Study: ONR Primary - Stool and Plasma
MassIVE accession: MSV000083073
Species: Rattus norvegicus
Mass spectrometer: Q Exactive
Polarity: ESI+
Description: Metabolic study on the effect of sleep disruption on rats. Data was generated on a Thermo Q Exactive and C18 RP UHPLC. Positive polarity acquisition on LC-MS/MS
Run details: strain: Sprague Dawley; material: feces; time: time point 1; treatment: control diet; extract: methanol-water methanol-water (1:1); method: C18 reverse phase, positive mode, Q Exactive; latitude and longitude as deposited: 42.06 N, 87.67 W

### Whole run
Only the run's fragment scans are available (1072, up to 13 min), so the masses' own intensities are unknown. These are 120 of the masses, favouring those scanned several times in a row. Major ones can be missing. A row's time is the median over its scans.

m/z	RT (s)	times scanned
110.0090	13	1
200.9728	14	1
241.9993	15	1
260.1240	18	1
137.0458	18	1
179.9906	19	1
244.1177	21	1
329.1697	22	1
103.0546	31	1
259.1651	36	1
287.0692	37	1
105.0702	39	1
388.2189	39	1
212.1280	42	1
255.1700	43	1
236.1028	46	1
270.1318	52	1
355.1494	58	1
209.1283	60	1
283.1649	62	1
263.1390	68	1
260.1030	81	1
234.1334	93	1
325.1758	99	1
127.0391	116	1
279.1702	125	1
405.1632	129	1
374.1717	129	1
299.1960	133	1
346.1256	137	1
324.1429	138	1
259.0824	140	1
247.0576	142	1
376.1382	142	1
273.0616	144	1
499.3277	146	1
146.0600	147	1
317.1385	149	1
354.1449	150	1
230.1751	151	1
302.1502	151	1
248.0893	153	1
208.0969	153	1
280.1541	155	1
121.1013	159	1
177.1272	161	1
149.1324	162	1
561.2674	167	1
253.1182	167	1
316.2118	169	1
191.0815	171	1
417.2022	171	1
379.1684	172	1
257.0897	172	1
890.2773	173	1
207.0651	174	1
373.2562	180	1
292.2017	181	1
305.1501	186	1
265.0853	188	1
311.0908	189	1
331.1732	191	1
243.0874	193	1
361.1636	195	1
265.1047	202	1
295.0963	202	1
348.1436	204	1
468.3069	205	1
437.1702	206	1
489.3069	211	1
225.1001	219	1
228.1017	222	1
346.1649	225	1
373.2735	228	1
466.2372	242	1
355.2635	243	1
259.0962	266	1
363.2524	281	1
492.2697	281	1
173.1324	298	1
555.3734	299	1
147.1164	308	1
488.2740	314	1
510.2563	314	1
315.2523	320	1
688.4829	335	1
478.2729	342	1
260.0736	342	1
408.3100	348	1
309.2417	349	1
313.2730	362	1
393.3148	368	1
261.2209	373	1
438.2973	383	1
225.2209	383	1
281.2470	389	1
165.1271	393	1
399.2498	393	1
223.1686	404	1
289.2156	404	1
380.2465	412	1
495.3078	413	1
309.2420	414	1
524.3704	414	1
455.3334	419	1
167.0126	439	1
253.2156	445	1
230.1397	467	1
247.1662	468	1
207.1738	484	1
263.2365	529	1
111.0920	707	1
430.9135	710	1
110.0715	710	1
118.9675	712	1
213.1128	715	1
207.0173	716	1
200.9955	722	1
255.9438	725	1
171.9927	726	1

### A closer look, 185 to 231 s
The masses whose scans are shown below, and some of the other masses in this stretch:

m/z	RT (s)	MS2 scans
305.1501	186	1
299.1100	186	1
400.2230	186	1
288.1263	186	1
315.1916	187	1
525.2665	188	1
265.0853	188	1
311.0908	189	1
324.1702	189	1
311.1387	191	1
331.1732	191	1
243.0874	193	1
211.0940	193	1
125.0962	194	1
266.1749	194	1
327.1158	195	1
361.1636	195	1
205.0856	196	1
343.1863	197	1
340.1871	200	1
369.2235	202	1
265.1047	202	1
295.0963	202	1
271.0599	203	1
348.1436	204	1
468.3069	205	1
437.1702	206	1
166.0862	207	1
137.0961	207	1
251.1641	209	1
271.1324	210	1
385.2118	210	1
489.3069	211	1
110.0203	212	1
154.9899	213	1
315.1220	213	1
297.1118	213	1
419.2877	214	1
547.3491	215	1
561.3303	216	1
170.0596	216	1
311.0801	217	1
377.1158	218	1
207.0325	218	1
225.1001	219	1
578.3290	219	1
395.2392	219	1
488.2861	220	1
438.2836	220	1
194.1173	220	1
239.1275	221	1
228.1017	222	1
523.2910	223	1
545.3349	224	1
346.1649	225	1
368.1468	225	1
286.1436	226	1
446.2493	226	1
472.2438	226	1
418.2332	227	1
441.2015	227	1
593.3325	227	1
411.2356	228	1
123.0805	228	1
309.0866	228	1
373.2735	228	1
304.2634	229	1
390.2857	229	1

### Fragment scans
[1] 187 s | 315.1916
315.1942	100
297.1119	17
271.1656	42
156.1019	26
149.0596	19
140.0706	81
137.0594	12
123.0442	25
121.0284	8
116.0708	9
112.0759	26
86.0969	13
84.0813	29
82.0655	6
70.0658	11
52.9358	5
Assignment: Formula candidates: C15H27N2O5+ 0.57. Top candidate: [M+H]+ of C15H26N2O5. Under C15H27N2O5+: peaks explained: 271.1656 C13H23N2O4+, 156.1019 C8H14NO2+, 149.0596 C9H9O2+, 140.0706 C7H10NO2+, 137.0594 C8H9O2+, 123.0442 C7H7O2+, 121.0284 C7H5O2+, 116.0708 C5H10NO2+, 112.0759 C6H10NO+, 86.0969 C5H12N+, 84.0813 C5H10N+, 82.0655 C5H8N+, 70.0658 C4H8N+.

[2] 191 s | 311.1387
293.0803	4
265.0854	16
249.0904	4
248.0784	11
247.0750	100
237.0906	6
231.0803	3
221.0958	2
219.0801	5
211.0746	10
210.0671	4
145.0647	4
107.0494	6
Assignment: Tentative composition C18H19N2O3+.
Assigned peaks: 107.0494 C7H7O+; 145.0647 C10H9O+; 219.0801 C16H11O+; 237.0906 C16H13O2+; 247.0750 C17H11O2+; 265.0854 C17H13O3+

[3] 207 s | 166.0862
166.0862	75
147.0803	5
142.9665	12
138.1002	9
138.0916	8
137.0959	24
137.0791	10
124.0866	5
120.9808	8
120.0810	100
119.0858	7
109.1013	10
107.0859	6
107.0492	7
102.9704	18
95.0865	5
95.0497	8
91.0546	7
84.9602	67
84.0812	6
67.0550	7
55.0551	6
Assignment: Likely formula C9H11NO2 ([M+H]+, ion C9H12NO2+).

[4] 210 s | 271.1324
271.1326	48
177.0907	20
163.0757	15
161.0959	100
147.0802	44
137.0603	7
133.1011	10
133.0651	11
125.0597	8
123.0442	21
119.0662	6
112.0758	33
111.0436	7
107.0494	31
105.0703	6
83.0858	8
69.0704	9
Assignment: Likely formula C17H18O3 ([M+H]+, ion C17H19O3+).
Assigned peaks: 69.0704 C5H9+; 83.0858 C6H11+; 105.0703 C8H9+; 107.0494 C7H7O+; 111.0436 C6H7O2+; 123.0442 C7H7O2+; 125.0597 C7H9O2+; 133.0651 C9H9O+; 133.1011 C10H13+; 137.0603 C8H9O2+; 147.0802 C10H11O+; 161.0959 C11H13O+; 163.0757 C10H11O2+; 177.0907 C11H13O2+; 271.1326 precursor

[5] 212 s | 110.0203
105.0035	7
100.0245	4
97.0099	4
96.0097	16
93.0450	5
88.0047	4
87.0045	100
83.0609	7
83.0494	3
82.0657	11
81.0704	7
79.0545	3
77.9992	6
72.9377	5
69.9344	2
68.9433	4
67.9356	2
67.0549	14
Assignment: Likely inorganic or metal-containing ion. A better scan would help confirm this.

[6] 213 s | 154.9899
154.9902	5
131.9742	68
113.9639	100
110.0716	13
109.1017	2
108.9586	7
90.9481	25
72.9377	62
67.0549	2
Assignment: Likely inorganic or metal-containing ion.

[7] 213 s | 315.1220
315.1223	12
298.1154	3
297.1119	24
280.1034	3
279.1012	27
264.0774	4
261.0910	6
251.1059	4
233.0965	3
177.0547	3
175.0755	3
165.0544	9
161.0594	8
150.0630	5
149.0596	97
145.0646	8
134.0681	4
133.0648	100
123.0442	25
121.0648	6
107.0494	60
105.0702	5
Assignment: Likely formula C18H18O5 ([M+H]+, ion C18H19O5+).
Candidates for C18H18O5 [M+H]+, with the chance of each: 0.26 5-Hydroxyenterolactone, O=C1OCC(Cc2cccc(O)c2)C1Cc1cc(O)cc(O)c1; 0.10 4'-Hydroxyenterolactone, O=C1OCC(Cc2ccc(O)c(O)c2)C1Cc1cccc(O)c1; 0.08 4-Hydroxyenterolactone, O=C1OCC(Cc2cccc(O)c2)C1Cc1ccc(O)c(O)c1; 0.04 6'-Hydroxyenterolactone, O=C1OCC(Cc2cc(O)ccc2O)C1Cc1cccc(O)c1; 0.04 6-Hydroxyenterolactone, O=C1OCC(Cc2cccc(O)c2)C1Cc1cc(O)ccc1O; 0.48 not listed
Assigned peaks: 105.0702 C8H9+; 107.0494 C7H7O+; 121.0648 C8H9O+; 123.0442 C7H7O2+; 133.0648 C9H9O+; 145.0646 C10H9O+; 149.0596 C9H9O2+; 161.0594 C10H9O2+; 165.0544 C9H9O3+; 261.0910 C18H13O2+; 279.1012 C18H15O3+; 297.1119 C18H17O4+; 315.1223 precursor

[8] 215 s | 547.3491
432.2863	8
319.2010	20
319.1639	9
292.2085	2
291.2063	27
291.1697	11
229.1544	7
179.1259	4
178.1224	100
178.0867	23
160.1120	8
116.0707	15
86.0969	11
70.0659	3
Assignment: Low-mass fragments fit 160.1120 C11H14N+, 116.0707 C5H10NO2+, 86.0969 C5H12N+.

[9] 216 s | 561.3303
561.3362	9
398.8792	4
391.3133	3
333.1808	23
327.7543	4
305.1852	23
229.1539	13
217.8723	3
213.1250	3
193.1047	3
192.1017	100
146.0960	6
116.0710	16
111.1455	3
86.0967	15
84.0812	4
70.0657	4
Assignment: Tentative composition C29H45N4O7+.
Assigned peaks: 86.0967 C5H12N+; 116.0710 C5H10NO2+; 146.0960 C10H12N+; 192.1017 C11H14NO2+; 305.1852 C17H25N2O3+; 333.1808 C18H25N2O4+

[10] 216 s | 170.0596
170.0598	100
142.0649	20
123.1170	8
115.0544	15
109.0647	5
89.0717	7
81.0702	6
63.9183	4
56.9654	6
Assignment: Ion formula C11H8NO+; adduct and structure open.

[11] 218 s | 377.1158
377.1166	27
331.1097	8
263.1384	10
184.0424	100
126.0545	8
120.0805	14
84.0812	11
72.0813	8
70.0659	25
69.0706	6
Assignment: Formula candidates: C18H21N2O5S+ 0.90. Top candidate: [M+H]+ of C18H20N2O5S. Under C18H21N2O5S+: fragments: 263.1384 C14H19N2O3+, 184.0424 C8H10NO2S+, 126.0545 C6H8NO2+, 120.0805 C8H10N+, 84.0812 C5H10N+, 72.0813 C4H10N+, 70.0659 C4H8N+, 69.0706 C5H9+.

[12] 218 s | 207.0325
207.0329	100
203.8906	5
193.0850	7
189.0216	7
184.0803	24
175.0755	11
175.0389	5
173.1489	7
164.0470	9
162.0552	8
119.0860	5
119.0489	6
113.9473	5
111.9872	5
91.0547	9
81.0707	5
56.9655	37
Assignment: Reads as calcium adduct ion (CaC6H14NO2Cl+).

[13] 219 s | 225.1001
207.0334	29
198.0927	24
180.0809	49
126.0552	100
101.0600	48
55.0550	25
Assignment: Low-mass fragments fit 126.0552 C6H8NO2+, 101.0600 C5H9O2+.

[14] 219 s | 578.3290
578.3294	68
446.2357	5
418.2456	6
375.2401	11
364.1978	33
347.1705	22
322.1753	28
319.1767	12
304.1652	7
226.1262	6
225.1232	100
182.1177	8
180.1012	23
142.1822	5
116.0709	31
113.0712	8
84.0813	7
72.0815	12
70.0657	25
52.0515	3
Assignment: Low-mass fragments fit 116.0709 C5H10NO2+, 113.0712 C5H9N2O+, 84.0813 C5H10N+, 72.0815 C4H10N+, 70.0657 C4H8N+.

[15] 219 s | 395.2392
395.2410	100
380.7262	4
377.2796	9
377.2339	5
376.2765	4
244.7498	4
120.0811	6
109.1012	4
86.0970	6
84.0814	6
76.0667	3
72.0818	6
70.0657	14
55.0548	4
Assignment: Low-mass fragments fit 120.0811 C8H10N+, 109.1012 C8H13+, 86.0970 C5H12N+, 84.0814 C5H10N+, 70.0657 C4H8N+, 55.0548 C4H7+.

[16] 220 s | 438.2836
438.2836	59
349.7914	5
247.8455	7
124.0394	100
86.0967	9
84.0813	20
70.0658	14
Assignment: Low-mass fragments fit 124.0394 C6H6NO2+, 86.0967 C5H12N+, 84.0813 C5H10N+, 70.0658 C4H8N+. Formula candidates: C24H40NO6+ 0.65.

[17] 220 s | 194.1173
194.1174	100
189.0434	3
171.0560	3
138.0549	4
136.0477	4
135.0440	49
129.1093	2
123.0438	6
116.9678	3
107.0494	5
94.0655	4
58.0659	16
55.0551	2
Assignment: [M]+ of C11H16NO2; best candidate, uncertain: (4-carboxyphenyl)methyl-trimethylazanium, C[N+](C)(C)Cc1ccc(C(=O)O)cc1.
Candidates for C11H16NO2 [M]+, with the chance of each: 0.55 (4-carboxyphenyl)methyl-trimethylazanium, C[N+](C)(C)Cc1ccc(C(=O)O)cc1; 0.06 (3-carboxyphenyl)methyl-trimethylazanium, C[N+](C)(C)Cc1cccc(C(=O)O)c1; 0.39 not listed
Assigned peaks: 55.0551 C4H7+; 58.0659 C3H8N+; 94.0655 C6H8N+; 107.0494 C7H7O+; 123.0438 C7H7O2+; 135.0440 C8H7O2+; 138.0549 C7H8NO2+; 194.1174 precursor

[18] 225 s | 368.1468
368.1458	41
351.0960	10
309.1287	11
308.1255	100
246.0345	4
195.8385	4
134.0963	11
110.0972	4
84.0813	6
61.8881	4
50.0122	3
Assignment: Likely formula C19H23NO5 ([M+Na]+, ion C19H23NNaO5+). This ion alone may not settle the call.
Assigned peaks: 84.0813 C5H10N+; 134.0963 C9H12N+; 308.1255 C17H19NNaO3+; 368.1458 precursor

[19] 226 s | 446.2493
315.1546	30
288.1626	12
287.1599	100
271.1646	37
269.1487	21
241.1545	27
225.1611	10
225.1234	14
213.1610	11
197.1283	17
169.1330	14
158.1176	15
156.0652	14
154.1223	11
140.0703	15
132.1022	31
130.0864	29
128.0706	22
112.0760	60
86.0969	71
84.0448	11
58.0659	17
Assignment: Likely formula C20H35N3O8 ([M+H]+, ion C20H36N3O8+).
Assigned peaks: 58.0659 C3H8N+; 84.0448 C4H6NO+; 86.0969 C5H12N+; 112.0760 C6H10NO+; 128.0706 C6H10NO2+; 130.0864 C6H12NO2+; 132.1022 C6H14NO2+; 140.0703 C7H10NO2+; 154.1223 C9H16NO+; 156.0652 C7H10NO3+; 158.1176 C8H16NO2+; 169.1330 C9H17N2O+; 197.1283 C10H17N2O2+; 213.1610 C11H21N2O2+; 225.1234 C11H17N2O3+; 225.1611 C12H21N2O2+; 241.1545 C12H21N2O3+; 271.1646 C13H23N2O4+; 287.1599 C13H23N2O5+; 315.1546 C14H23N2O6+

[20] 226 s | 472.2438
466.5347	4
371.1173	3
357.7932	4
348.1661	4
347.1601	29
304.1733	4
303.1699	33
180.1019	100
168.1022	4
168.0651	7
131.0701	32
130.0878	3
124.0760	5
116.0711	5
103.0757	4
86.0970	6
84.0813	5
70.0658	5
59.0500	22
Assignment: Tentative composition C25H34N3O6+. This ion alone may not settle the call.
Assigned peaks: 59.0500 C3H7O+; 70.0658 C4H8N+; 84.0813 C5H10N+; 86.0970 C5H12N+; 116.0711 C5H10NO2+; 124.0760 C7H10NO+; 131.0701 C6H11O3+; 168.0651 C8H10NO3+; 180.1019 C10H14NO2+; 303.1699 C17H23N2O3+; 347.1601 C18H23N2O5+

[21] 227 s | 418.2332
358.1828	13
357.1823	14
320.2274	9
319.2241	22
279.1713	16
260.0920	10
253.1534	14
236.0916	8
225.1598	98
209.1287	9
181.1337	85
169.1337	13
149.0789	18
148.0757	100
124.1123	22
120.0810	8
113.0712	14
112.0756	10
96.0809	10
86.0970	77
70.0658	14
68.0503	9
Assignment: Tentative composition C22H32N3O5+. A better scan would help confirm this.
Candidates for C22H31N3O5 [M+H]+, with the chance of each: 0.07 CCC(C)C(NC(=O)C1CCCN1C(C)=O)C(=O)NC(Cc1ccccc1)C(=O)O (in silico); 0.03 CC(=O)N1CCCC1C(=O)NC(CC(C)C)C(=O)NC(Cc1ccccc1)C(=O)O (in silico); 0.90 not listed
Assigned peaks: 68.0503 C4H6N+; 70.0658 C4H8N+; 86.0970 C5H12N+; 96.0809 C6H10N+; 112.0756 C6H10NO+; 113.0712 C5H9N2O+; 120.0810 C8H10N+; 124.1123 C8H14N+; 148.0757 C9H10NO+; 169.1337 C9H17N2O+; 181.1337 C10H17N2O+; 209.1287 C11H17N2O2+; 225.1598 C12H21N2O2+; 236.0916 C12H14NO4+; 260.0920 C14H14NO4+; 279.1713 C15H23N2O3+; 357.1823 C20H25N2O4+

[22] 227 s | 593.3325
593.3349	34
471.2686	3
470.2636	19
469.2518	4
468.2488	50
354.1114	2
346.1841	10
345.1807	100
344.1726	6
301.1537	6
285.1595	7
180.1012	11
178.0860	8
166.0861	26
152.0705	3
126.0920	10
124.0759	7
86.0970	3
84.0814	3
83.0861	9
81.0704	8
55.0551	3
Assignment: [M+H]+ of C33H44N4O6; best candidate, uncertain: Urobilinogen, CCC1=C(C)C(Cc2[nH]c(Cc3[nH]c(CC4NC(=O)C(C)=C4CC)c(C)c3CCC(=O)O)c(CCC(=O)O)c2C)NC1=O.
Candidates for C33H44N4O6 [M+H]+, with the chance of each: 0.54 Urobilinogen, CCC1=C(C)C(Cc2[nH]c(Cc3[nH]c(CC4NC(=O)C(C)=C4CC)c(C)c3CCC(=O)O)c(CCC(=O)O)c2C)NC1=O; 0.46 not listed
Assigned peaks: 81.0704 C6H9+; 83.0861 C6H11+; 124.0759 C7H10NO+; 126.0920 C7H12NO+; 166.0861 C9H12NO2+; 178.0860 C10H12NO2+; 180.1012 C8H12N4O+•; 285.1595 C17H21N2O2+; 345.1807 C19H25N2O4+; 468.2488 C26H34N3O5+; 593.3349 precursor

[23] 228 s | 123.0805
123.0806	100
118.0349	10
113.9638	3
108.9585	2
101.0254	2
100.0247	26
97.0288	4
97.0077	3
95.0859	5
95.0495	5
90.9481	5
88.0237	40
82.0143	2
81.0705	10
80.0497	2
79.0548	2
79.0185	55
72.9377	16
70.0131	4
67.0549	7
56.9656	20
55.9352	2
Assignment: Likely formula C8H10O ([M+H]+, ion C8H11O+).

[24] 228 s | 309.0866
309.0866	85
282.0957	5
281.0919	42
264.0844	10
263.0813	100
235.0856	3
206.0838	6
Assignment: Likely Flazin, O=C(O)c1cc2c([nH]c3ccccc32)c(-c2ccc(CO)o2)n1 (C17H12N2O4, [M+H]+).
Candidates for C17H12N2O4 [M+H]+, with the chance of each: 0.75 Flazin, O=C(O)c1cc2c([nH]c3ccccc32)c(-c2ccc(CO)o2)n1; 0.25 not listed
Assigned peaks: 263.0813 C16H11N2O2+; 281.0919 C16H13N2O3+; 309.0866 precursor

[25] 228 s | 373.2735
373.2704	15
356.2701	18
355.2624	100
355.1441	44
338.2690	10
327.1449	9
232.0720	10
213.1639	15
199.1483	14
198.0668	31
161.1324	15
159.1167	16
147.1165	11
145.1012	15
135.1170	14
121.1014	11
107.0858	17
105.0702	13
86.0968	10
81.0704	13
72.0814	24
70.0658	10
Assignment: Low-mass fragments fit 161.1324 C12H17+, 159.1167 C12H15+, 147.1165 C11H15+, 145.1012 C11H13+, 135.1170 C10H15+, 121.1014 C9H13+, 107.0858 C8H11+, 105.0702 C8H9+, 86.0968 C5H12N+, 81.0704 C6H9+, 72.0814 C4H10N+, 70.0658 C4H8N+.

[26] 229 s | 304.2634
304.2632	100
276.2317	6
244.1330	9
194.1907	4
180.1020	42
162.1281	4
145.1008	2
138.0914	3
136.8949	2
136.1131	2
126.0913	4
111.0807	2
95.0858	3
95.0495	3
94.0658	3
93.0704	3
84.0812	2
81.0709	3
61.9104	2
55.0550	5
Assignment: Tentative composition C20H34NO+. A better scan would help confirm this.

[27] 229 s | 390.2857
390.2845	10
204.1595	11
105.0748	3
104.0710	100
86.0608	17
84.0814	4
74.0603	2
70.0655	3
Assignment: Low-mass fragments fit 104.0710 C4H10NO2+, 86.0608 C4H8NO+. Formula candidates: C20H40NO6+ 0.45.

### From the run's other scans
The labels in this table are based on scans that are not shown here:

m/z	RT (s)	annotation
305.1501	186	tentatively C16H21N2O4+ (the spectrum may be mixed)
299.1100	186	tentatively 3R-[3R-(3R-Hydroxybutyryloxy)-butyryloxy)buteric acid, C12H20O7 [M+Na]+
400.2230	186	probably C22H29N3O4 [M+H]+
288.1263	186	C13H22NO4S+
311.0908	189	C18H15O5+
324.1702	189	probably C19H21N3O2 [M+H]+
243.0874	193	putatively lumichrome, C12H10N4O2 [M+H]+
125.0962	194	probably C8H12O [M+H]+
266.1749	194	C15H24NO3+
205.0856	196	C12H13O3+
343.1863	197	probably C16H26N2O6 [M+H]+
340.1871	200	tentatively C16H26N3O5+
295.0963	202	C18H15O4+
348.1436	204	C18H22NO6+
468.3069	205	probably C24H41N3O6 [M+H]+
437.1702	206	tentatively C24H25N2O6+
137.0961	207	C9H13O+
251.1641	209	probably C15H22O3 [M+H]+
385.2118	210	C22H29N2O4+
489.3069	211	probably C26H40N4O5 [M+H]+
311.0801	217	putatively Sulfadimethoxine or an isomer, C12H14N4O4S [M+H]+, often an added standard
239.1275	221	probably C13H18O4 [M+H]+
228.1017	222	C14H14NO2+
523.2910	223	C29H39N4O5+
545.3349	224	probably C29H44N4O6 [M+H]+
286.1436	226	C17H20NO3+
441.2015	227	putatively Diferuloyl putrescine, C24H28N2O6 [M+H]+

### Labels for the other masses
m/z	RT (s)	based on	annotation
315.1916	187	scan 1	unknown
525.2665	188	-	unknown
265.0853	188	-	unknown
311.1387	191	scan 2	tentatively C18H19N2O3+
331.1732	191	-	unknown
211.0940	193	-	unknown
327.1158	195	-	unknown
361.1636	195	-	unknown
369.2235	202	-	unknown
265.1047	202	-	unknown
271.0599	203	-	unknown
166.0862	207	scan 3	probably C9H11NO2 [M+H]+
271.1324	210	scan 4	probably C17H18O3 [M+H]+
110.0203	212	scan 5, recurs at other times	probably an inorganic or metal-containing ion (perhaps background, or a peak's tail)
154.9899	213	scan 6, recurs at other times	probably an inorganic or metal-containing ion (perhaps background, or a peak's tail)
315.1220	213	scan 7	probably C18H18O5 [M+H]+
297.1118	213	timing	probably [M+H-H2O]+ of the molecule that gives 315.1220 (C18H18O5)
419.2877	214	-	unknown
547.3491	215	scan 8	unknown
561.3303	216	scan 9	tentatively C29H45N4O7+
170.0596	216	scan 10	probably C11H8NO+
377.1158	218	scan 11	unknown
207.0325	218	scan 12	probably a calcium adduct ion
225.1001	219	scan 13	unknown
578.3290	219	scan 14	unknown
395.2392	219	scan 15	unknown
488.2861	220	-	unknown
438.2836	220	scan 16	unknown
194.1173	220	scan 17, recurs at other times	tentatively (4-carboxyphenyl)methyl-trimethylazanium, C11H16NO2 [M]+, usually a lab contaminant (perhaps background, or a peak's tail)
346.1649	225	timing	probably [M+H]+ of the molecule that gives 368.1468 (C19H23NO5)
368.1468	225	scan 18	probably C19H23NO5 [M+Na]+
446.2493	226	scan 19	probably C20H35N3O8 [M+H]+
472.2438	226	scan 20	tentatively C25H34N3O6+
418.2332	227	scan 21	tentatively C22H32N3O5+
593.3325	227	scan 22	tentatively Urobilinogen, C33H44N4O6 [M+H]+
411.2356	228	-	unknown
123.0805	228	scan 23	probably C8H10O [M+H]+
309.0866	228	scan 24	likely Flazin, C17H12N2O4 [M+H]+
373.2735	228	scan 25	unknown
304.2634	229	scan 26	tentatively C20H34NO+
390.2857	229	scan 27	unknown

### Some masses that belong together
- At 213 s, 2 masses probably come from one molecule, C18H18O5: 315.1220 [M+H]+ and 297.1118 [M+H-H2O]+.
- At 225 s, 2 masses probably come from one molecule, C19H23NO5: 368.1468 [M+Na]+ and 346.1649 [M+H]+.